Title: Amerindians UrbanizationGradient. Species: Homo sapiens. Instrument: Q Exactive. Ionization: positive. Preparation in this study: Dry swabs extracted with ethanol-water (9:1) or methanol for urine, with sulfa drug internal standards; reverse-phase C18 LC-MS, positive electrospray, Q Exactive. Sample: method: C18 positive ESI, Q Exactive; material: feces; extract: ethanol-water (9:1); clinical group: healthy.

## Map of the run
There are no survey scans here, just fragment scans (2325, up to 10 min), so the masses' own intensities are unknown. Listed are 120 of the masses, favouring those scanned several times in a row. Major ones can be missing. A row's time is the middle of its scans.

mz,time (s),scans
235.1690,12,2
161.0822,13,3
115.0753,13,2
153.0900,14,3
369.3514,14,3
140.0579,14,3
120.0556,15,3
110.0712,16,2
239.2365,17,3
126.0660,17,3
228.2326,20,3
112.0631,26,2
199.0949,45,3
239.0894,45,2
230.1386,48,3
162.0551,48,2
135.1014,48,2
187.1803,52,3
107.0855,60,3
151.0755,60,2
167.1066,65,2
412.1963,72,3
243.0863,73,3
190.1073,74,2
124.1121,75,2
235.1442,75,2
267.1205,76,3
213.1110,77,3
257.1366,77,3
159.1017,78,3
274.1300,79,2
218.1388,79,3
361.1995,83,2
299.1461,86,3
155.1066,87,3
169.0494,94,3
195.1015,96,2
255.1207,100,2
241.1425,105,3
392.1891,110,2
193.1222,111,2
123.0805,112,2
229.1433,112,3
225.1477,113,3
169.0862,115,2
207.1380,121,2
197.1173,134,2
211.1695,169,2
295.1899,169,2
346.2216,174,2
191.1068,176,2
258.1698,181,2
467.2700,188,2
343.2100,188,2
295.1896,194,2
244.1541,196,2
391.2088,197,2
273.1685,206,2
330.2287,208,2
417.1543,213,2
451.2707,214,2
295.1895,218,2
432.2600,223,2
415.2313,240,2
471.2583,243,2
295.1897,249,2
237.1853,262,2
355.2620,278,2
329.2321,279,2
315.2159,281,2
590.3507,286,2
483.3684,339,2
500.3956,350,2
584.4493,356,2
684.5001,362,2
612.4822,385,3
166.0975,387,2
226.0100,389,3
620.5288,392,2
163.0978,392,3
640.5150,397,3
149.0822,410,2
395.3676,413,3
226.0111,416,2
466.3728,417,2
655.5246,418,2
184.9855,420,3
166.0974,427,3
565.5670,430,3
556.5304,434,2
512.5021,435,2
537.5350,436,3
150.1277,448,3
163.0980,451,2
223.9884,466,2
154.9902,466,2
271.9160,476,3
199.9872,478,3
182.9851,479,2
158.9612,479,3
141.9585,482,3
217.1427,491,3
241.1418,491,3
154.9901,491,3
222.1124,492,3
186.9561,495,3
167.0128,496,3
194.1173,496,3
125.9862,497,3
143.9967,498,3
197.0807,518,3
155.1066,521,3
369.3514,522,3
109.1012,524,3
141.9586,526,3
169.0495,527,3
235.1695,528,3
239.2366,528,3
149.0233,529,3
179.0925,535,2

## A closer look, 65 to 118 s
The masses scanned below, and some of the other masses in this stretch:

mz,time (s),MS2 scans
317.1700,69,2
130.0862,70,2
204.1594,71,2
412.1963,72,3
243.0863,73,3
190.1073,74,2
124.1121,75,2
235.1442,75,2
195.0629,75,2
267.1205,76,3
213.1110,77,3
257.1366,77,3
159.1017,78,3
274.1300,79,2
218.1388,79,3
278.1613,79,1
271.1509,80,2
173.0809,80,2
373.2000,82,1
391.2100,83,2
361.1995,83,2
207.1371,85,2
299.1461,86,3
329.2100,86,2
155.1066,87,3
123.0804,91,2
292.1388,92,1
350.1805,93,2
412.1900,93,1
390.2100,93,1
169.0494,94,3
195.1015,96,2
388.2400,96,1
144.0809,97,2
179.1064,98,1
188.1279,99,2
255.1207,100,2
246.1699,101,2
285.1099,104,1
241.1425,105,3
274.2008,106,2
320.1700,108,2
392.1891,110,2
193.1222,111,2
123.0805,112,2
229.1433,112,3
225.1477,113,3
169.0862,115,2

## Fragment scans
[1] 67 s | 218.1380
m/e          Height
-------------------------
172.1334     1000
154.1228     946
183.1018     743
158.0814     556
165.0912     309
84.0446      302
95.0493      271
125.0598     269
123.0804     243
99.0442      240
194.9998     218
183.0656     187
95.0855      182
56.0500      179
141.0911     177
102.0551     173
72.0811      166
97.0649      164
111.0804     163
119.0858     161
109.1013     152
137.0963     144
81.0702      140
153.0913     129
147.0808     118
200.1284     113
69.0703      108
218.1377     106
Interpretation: Ion formula C10H20NO4+; adduct and structure open. This scan alone may not settle the call. Confidence 0.97.
Annotated peaks: 218.1377 C10H20NO4+ (precursor); 200.1284 C10H18NO3+ (loss of H2O); 183.1018 C10H15O3+ (loss of H2O + NH3); 172.1334 C9H18NO2+ (loss of CH2O2); 165.0912 C10H13O2+ (loss of 2 H2O + NH3); 158.0814 C7H12NO3+ (loss of C3H8O); 154.1228 C9H16NO+ (loss of CH2O2 + H2O); 153.0913 C9H13O2+; 147.0808 C10H11O+; 141.0911 C8H13O2+ (loss of C2H7NO2); 137.0963 C9H13O+; 125.0598 C7H9O2+; 119.0858 C9H11+; 111.0804 C7H11O+; 109.1013 C8H13+; 102.0551 C4H8NO2+; 99.0442 C5H7O2+; 97.0649 C6H9O+; 95.0855 C7H11+; 95.0493 C6H7O+; 84.0446 C4H6NO+; 81.0702 C6H9+; 72.0811 C4H10N+; 69.0703 C5H9+; 56.0500 C3H6N+

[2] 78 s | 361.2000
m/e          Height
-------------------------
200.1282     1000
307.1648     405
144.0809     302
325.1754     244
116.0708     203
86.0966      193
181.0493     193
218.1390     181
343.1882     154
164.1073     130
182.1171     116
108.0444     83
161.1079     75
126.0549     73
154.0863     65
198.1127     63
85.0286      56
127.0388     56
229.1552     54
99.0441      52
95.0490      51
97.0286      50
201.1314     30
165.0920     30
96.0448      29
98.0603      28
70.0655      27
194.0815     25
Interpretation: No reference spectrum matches. No confident formula. Small ions: 164.1073 C10H14NO+, 161.1079 C10H13N2+, 144.0809 C10H10N+, 116.0708 C5H10NO2+, 97.0286 C5H5O2+, 86.0966 C5H12N+, 85.0286 C4H5O2+.

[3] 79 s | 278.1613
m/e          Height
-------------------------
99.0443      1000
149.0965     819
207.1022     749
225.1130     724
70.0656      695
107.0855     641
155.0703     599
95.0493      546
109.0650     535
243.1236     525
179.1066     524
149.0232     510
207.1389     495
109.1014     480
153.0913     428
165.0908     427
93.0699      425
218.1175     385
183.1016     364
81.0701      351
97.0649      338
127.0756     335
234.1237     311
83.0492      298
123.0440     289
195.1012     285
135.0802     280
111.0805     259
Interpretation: Tentative composition C12H24NO6+. Confidence 0.70.
Annotated peaks: 243.1236 C12H19O5+ (loss of H2O + NH3); 225.1130 C12H17O4+ (loss of 2 H2O + NH3); 207.1022 C12H15O3+; 195.1012 C11H15O3+; 183.1016 C10H15O3+; 179.1066 C11H15O2+; 165.0908 C10H13O2+; 153.0913 C9H13O2+; 149.0232 C8H5O3+; 127.0756 C7H11O2+; 123.0440 C7H7O2+; 111.0805 C7H11O+; 109.1014 C8H13+; 109.0650 C7H9O+; 107.0855 C8H11+; 99.0443 C5H7O2+; 97.0649 C6H9O+; 95.0493 C6H7O+; 93.0699 C7H9+; 83.0492 C5H7O+; 81.0701 C6H9+

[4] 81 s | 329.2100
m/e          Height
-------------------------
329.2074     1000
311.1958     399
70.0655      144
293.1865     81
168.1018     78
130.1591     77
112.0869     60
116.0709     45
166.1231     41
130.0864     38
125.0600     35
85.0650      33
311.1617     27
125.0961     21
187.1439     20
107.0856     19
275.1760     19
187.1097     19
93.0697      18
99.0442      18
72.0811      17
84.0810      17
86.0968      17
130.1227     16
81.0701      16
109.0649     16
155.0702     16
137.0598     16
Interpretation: Tentative composition C16H29N2O5+. Confidence 0.76.
Annotated peaks: 329.2074 C16H29N2O5+ (precursor); 311.1958 C16H27N2O4+ (loss of H2O); 293.1865 C16H25N2O3+ (loss of 2 H2O); 275.1760 C16H23N2O2+ (loss of 3 H2O); 187.1439 C9H19N2O2+; 168.1018 C9H14NO2+; 166.1231 C10H16NO+; 130.1591 C8H20N+; 130.0864 C6H12NO2+; 125.0600 C7H9O2+; 116.0709 C5H10NO2+; 107.0856 C8H11+; 99.0442 C5H7O2+; 93.0697 C7H9+; 86.0968 C5H12N+; 85.0650 C5H9O+; 84.0810 C5H10N+; 72.0811 C4H10N+; 70.0655 C4H8N+

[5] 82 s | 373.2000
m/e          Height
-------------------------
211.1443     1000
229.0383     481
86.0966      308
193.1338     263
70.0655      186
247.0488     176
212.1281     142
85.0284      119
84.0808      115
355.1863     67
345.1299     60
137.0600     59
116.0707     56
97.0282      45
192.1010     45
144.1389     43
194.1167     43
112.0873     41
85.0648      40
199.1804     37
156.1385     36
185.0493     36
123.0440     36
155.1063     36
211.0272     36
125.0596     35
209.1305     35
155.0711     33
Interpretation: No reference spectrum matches. No confident formula. Small ions: 116.0707 C5H10NO2+, 86.0966 C5H12N+, 85.0284 C4H5O2+, 84.0808 C5H10N+, 70.0655 C4H8N+.

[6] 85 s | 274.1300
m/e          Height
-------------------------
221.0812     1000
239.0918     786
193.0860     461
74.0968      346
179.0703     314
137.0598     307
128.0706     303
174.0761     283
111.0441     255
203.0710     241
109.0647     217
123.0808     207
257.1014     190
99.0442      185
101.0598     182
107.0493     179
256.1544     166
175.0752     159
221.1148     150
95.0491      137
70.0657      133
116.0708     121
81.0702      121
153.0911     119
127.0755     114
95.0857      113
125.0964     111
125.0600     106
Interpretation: Ion formula C12H20NO6+; adduct and structure open. Confidence 1.00.
Annotated peaks: 257.1014 C12H17O6+ (loss of NH3); 239.0918 C12H15O5+ (loss of H2O + NH3); 221.0812 C12H13O4+ (loss of 2 H2O + NH3); 203.0710 C12H11O3+; 193.0860 C11H13O3+; 179.0703 C10H11O3+; 175.0752 C11H11O2+; 174.0761 C7H12NO4+; 153.0911 C9H13O2+; 137.0598 C8H9O2+; 127.0755 C7H11O2+; 125.0600 C7H9O2+; 111.0441 C6H7O2+; 109.0647 C7H9O+; 107.0493 C7H7O+; 101.0598 C5H9O2+; 99.0442 C5H7O2+; 95.0857 C7H11+; 95.0491 C6H7O+; 81.0702 C6H9+

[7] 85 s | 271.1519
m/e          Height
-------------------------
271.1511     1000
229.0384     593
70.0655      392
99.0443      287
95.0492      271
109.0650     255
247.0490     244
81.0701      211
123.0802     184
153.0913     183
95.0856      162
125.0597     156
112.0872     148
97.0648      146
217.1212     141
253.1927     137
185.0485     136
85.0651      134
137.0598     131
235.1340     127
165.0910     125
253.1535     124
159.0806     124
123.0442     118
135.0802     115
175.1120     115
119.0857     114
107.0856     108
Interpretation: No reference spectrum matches. No confident formula. Precursor loses 3 H2O to 217.1212. Small ions: 119.0857 C9H11+, 107.0856 C8H11+, 95.0856 C7H11+, 85.0651 C5H9O+, 81.0701 C6H9+, 70.0655 C4H8N+.

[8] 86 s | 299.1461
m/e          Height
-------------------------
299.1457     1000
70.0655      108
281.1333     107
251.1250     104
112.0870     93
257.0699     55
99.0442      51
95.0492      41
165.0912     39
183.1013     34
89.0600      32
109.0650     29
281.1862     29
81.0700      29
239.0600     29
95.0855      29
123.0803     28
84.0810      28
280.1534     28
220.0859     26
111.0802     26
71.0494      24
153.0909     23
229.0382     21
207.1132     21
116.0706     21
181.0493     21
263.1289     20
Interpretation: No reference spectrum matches. No confident formula. Small ions: 116.0706 C5H10NO2+, 109.0650 C7H9O+, 99.0442 C5H7O2+, 95.0855 C7H11+, 95.0492 C6H7O+, 89.0600 C4H9O2+, 84.0810 C5H10N+, 81.0700 C6H9+, 71.0494 C4H7O+, 70.0655 C4H8N+.

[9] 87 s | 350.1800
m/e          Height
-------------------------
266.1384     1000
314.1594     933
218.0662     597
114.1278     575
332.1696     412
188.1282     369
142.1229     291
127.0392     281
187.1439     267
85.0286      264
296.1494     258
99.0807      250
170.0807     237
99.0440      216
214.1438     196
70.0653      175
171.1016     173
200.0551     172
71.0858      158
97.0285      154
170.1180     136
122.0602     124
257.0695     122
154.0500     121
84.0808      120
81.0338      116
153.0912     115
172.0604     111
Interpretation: C15H28NO8+; most likely C15H27NO8 as [M+H]+. No structure assigned. Confidence 0.94.
Annotated peaks: 332.1696 C15H26NO7+ (loss of H2O); 314.1594 C15H24NO6+ (loss of 2 H2O); 296.1494 C15H22NO5+ (loss of 3 H2O); 266.1384 C14H20NO4+; 218.0662 C8H12NO6+; 214.1438 C11H20NO3+; 188.1282 C9H18NO3+; 172.0604 C7H10NO4+; 171.1016 C9H15O3+; 170.1180 C9H16NO2+; 170.0807 C8H12NO3+; 154.0500 C7H8NO3+; 153.0912 C9H13O2+; 142.1229 C8H16NO+; 127.0392 C6H7O3+; 122.0602 C7H8NO+; 114.1278 C7H16N+; 99.0807 C6H11O+; 99.0440 C5H7O2+; 97.0285 C5H5O2+; 85.0286 C4H5O2+; 84.0808 C5H10N+; 81.0338 C5H5O+; 71.0858 C5H11+; 70.0653 C4H8N+

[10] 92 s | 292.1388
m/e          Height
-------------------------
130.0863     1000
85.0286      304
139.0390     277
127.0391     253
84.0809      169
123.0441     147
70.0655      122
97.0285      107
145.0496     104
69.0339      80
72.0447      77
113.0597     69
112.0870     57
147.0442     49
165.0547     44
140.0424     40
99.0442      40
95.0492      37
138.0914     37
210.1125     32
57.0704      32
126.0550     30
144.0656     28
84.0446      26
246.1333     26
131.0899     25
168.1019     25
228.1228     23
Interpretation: Level 4: C12H21NO7 | [M+H]+.
Annotated peaks: 165.0547 C9H9O3+; 147.0442 C9H7O2+; 145.0496 C6H9O4+; 139.0390 C7H7O3+; 130.0863 C6H12NO2+; 127.0391 C6H7O3+; 123.0441 C7H7O2+; 113.0597 C6H9O2+; 99.0442 C5H7O2+; 97.0285 C5H5O2+; 85.0286 C4H5O2+; 84.0809 C5H10N+; 72.0447 C3H6NO+; 70.0655 C4H8N+; 69.0339 C4H5O+

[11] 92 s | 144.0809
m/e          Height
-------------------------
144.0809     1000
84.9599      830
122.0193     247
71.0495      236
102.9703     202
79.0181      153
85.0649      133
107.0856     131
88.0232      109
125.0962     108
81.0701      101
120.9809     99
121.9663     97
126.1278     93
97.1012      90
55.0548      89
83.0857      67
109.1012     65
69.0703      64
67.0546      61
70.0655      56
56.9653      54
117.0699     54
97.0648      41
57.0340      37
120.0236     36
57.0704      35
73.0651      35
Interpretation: Tentative composition C10H10N+. This scan alone may not settle the call. Some main peaks are unassigned, so the spectrum may be mixed.

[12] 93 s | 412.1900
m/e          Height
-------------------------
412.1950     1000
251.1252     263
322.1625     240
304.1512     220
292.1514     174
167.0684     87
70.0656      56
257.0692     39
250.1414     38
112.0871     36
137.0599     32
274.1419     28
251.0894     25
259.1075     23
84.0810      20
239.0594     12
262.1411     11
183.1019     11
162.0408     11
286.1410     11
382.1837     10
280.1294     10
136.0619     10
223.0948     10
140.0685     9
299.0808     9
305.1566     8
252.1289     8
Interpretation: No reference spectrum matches. No confident formula. Small ions: 84.0810 C5H10N+, 70.0656 C4H8N+.

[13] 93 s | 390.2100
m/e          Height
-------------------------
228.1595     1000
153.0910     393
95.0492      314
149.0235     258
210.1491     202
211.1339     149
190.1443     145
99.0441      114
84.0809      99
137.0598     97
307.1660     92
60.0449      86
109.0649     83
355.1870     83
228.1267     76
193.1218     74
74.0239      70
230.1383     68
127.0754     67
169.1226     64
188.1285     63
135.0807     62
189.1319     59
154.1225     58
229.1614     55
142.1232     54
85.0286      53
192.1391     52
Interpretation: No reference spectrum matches. Tentative formulas, best first: C18H32NO8+, score 0.17; C16H33NNaO8+, score 0.11. Small ions: 169.1226 C10H17O2+, 142.1232 C8H16NO+, 109.0649 C7H9O+, 85.0286 C4H5O2+, 84.0809 C5H10N+, 74.0239 C2H4NO2+, 60.0449 C2H6NO+.

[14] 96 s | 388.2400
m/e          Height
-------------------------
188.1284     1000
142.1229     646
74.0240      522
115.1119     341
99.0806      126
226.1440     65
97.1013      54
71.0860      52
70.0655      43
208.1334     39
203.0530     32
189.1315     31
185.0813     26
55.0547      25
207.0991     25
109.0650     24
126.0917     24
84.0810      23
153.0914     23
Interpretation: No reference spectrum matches. No confident formula. Small ions: 142.1229 C8H16NO+, 115.1119 C7H15O+, 99.0806 C6H11O+, 97.1013 C7H13+, 74.0240 C2H4NO2+, 71.0860 C5H11+.

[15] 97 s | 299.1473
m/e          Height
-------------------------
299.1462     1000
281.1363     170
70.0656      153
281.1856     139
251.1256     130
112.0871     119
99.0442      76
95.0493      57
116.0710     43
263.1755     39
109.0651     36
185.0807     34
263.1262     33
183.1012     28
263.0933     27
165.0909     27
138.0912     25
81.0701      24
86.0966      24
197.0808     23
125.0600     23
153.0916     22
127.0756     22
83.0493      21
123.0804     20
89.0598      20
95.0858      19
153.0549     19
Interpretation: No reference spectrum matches. No confident formula. Precursor loses H2O to 281.1363, 2 H2O to 263.1262. Small ions: 153.0549 C8H9O3+, 127.0756 C7H11O2+, 125.0600 C7H9O2+, 116.0710 C5H10NO2+, 109.0651 C7H9O+, 99.0442 C5H7O2+, 95.0858 C7H11+, 95.0493 C6H7O+, 89.0598 C4H9O2+, 86.0966 C5H12N+, 83.0493 C5H7O+, 81.0701 C6H9+, 70.0656 C4H8N+.

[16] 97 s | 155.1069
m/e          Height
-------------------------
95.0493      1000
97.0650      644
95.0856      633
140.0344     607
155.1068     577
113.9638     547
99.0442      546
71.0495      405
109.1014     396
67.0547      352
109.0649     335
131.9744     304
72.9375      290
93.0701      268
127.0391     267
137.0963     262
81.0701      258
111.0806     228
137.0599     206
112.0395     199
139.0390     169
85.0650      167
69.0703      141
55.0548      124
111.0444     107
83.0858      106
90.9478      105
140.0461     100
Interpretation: C9H15O2+; most likely C9H14O2 as [M+H]+. No structure assigned. Confidence 0.81.
Annotated peaks: 155.1068 C9H15O2+ (precursor); 137.0963 C9H13O+ (loss of H2O); 111.0806 C7H11O+ (loss of C2H4O); 111.0444 C6H7O2+ (loss of C3H8); 109.1014 C8H13+ (loss of CH2O2); 109.0649 C7H9O+ (loss of C2H6O); 99.0442 C5H7O2+ (loss of C4H8); 97.0650 C6H9O+ (loss of C3H6O); 95.0856 C7H11+ (loss of C2H4O2); 95.0493 C6H7O+ (loss of C3H8O); 93.0701 C7H9+ (loss of C2H6O2); 85.0650 C5H9O+ (loss of C4H6O); 83.0858 C6H11+ (loss of C3H4O2); 81.0701 C6H9+ (loss of C3H6O2); 71.0495 C4H7O+ (loss of C5H8O); 69.0703 C5H9+ (loss of C4H6O2); 67.0547 C5H7+ (loss of C4H8O2); 55.0548 C4H7+

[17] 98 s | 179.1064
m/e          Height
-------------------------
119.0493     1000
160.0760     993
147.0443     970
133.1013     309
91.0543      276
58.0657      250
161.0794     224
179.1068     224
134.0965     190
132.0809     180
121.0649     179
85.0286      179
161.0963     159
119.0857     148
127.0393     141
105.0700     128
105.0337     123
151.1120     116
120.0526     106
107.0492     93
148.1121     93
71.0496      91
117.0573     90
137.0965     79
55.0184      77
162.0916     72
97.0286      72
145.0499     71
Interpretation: Ion formula C11H15O2+; adduct and structure open.

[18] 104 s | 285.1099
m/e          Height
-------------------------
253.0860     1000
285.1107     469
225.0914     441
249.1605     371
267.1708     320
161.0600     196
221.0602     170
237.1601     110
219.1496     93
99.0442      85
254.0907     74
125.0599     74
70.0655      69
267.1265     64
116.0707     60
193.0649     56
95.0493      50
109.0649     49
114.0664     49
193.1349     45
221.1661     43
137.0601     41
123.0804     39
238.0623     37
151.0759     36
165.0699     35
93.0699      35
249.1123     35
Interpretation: Ion formula C17H17O4+; adduct and structure open. Confidence 1.00.
Annotated peaks: 285.1107 C17H17O4+ (precursor); 253.0860 C16H13O3+ (loss of CH4O); 225.0914 C15H13O2+ (loss of C2H4O2); 221.0602 C15H9O2+; 193.0649 C14H9O+ (loss of C3H8O3); 161.0600 C10H9O2+; 137.0601 C8H9O2+; 125.0599 C7H9O2+; 109.0649 C7H9O+; 99.0442 C5H7O2+; 95.0493 C6H7O+

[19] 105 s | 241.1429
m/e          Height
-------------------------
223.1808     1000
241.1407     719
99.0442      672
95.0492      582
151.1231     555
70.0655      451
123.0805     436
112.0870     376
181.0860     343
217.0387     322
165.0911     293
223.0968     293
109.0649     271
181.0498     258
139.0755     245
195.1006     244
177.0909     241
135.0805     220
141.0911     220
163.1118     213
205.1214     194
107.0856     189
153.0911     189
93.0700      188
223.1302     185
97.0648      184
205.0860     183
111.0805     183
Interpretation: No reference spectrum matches. No confident formula. Precursor loses 2 H2O to 205.1214, C2H6O to 195.1006. Small ions: 151.1231 C9H15N2+, 109.0649 C7H9O+, 107.0856 C8H11+, 99.0442 C5H7O2+, 93.0700 C7H9+, 70.0655 C4H8N+.

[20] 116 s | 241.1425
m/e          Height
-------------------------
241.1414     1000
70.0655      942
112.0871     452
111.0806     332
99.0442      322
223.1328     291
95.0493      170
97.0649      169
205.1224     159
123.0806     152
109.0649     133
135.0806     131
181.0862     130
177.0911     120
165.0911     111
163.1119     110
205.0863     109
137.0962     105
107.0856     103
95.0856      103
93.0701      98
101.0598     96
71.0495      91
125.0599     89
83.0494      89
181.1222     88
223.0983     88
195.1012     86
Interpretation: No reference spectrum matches. No confident formula. Precursor loses H2O to 223.1328, 2 H2O to 205.1224, C6H10O4 to 95.0856. Small ions: 125.0599 C7H9O2+, 111.0806 C7H11O+, 109.0649 C7H9O+, 107.0856 C8H11+, 101.0598 C5H9O2+, 99.0442 C5H7O2+, 97.0649 C6H9O+, 95.0856 C7H11+, 95.0493 C6H7O+, 93.0701 C7H9+, 83.0494 C5H7O+, 71.0495 C4H7O+, 70.0655 C4H8N+.

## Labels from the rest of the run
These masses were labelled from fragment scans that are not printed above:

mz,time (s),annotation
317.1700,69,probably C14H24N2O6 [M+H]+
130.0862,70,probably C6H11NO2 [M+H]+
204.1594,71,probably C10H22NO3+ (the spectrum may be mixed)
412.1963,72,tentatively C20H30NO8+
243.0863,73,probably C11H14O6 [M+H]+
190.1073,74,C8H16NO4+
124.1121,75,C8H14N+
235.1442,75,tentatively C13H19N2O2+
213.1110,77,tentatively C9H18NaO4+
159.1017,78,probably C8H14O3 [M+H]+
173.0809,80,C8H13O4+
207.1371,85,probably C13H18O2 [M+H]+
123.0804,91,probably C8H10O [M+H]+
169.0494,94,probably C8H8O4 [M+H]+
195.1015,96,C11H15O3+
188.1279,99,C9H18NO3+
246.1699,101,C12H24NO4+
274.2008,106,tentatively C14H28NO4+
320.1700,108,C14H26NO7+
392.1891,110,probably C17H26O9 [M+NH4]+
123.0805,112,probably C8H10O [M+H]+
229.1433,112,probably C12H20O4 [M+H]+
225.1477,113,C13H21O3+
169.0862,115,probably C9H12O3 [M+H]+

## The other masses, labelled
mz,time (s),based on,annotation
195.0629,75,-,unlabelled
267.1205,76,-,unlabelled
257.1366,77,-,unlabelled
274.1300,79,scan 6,C12H20NO6+
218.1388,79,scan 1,probably C10H20NO4+
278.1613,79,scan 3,tentatively C12H24NO6+
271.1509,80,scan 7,unlabelled
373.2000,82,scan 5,unlabelled
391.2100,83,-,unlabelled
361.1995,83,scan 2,unlabelled
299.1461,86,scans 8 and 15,unlabelled
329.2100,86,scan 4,tentatively C16H29N2O5+
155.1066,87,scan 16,probably C9H14O2 [M+H]+
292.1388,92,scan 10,probably C12H21NO7 [M+H]+
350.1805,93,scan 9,probably C15H27NO8 [M+H]+
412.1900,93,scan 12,unlabelled
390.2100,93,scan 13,unlabelled
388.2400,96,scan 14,unlabelled
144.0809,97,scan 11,tentatively C10H10N+ (the spectrum may be mixed)
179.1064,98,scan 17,probably C11H15O2+
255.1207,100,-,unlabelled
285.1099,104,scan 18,C17H17O4+
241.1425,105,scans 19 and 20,unlabelled
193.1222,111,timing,probably [M+H-2H2O]+ of the molecule that gives 229.1433 (C12H20O4)

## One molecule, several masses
- At 112 s, 2 masses probably come from one molecule, C12H20O4: 229.1433 [M+H]+ and 193.1222 [M+H-2H2O]+.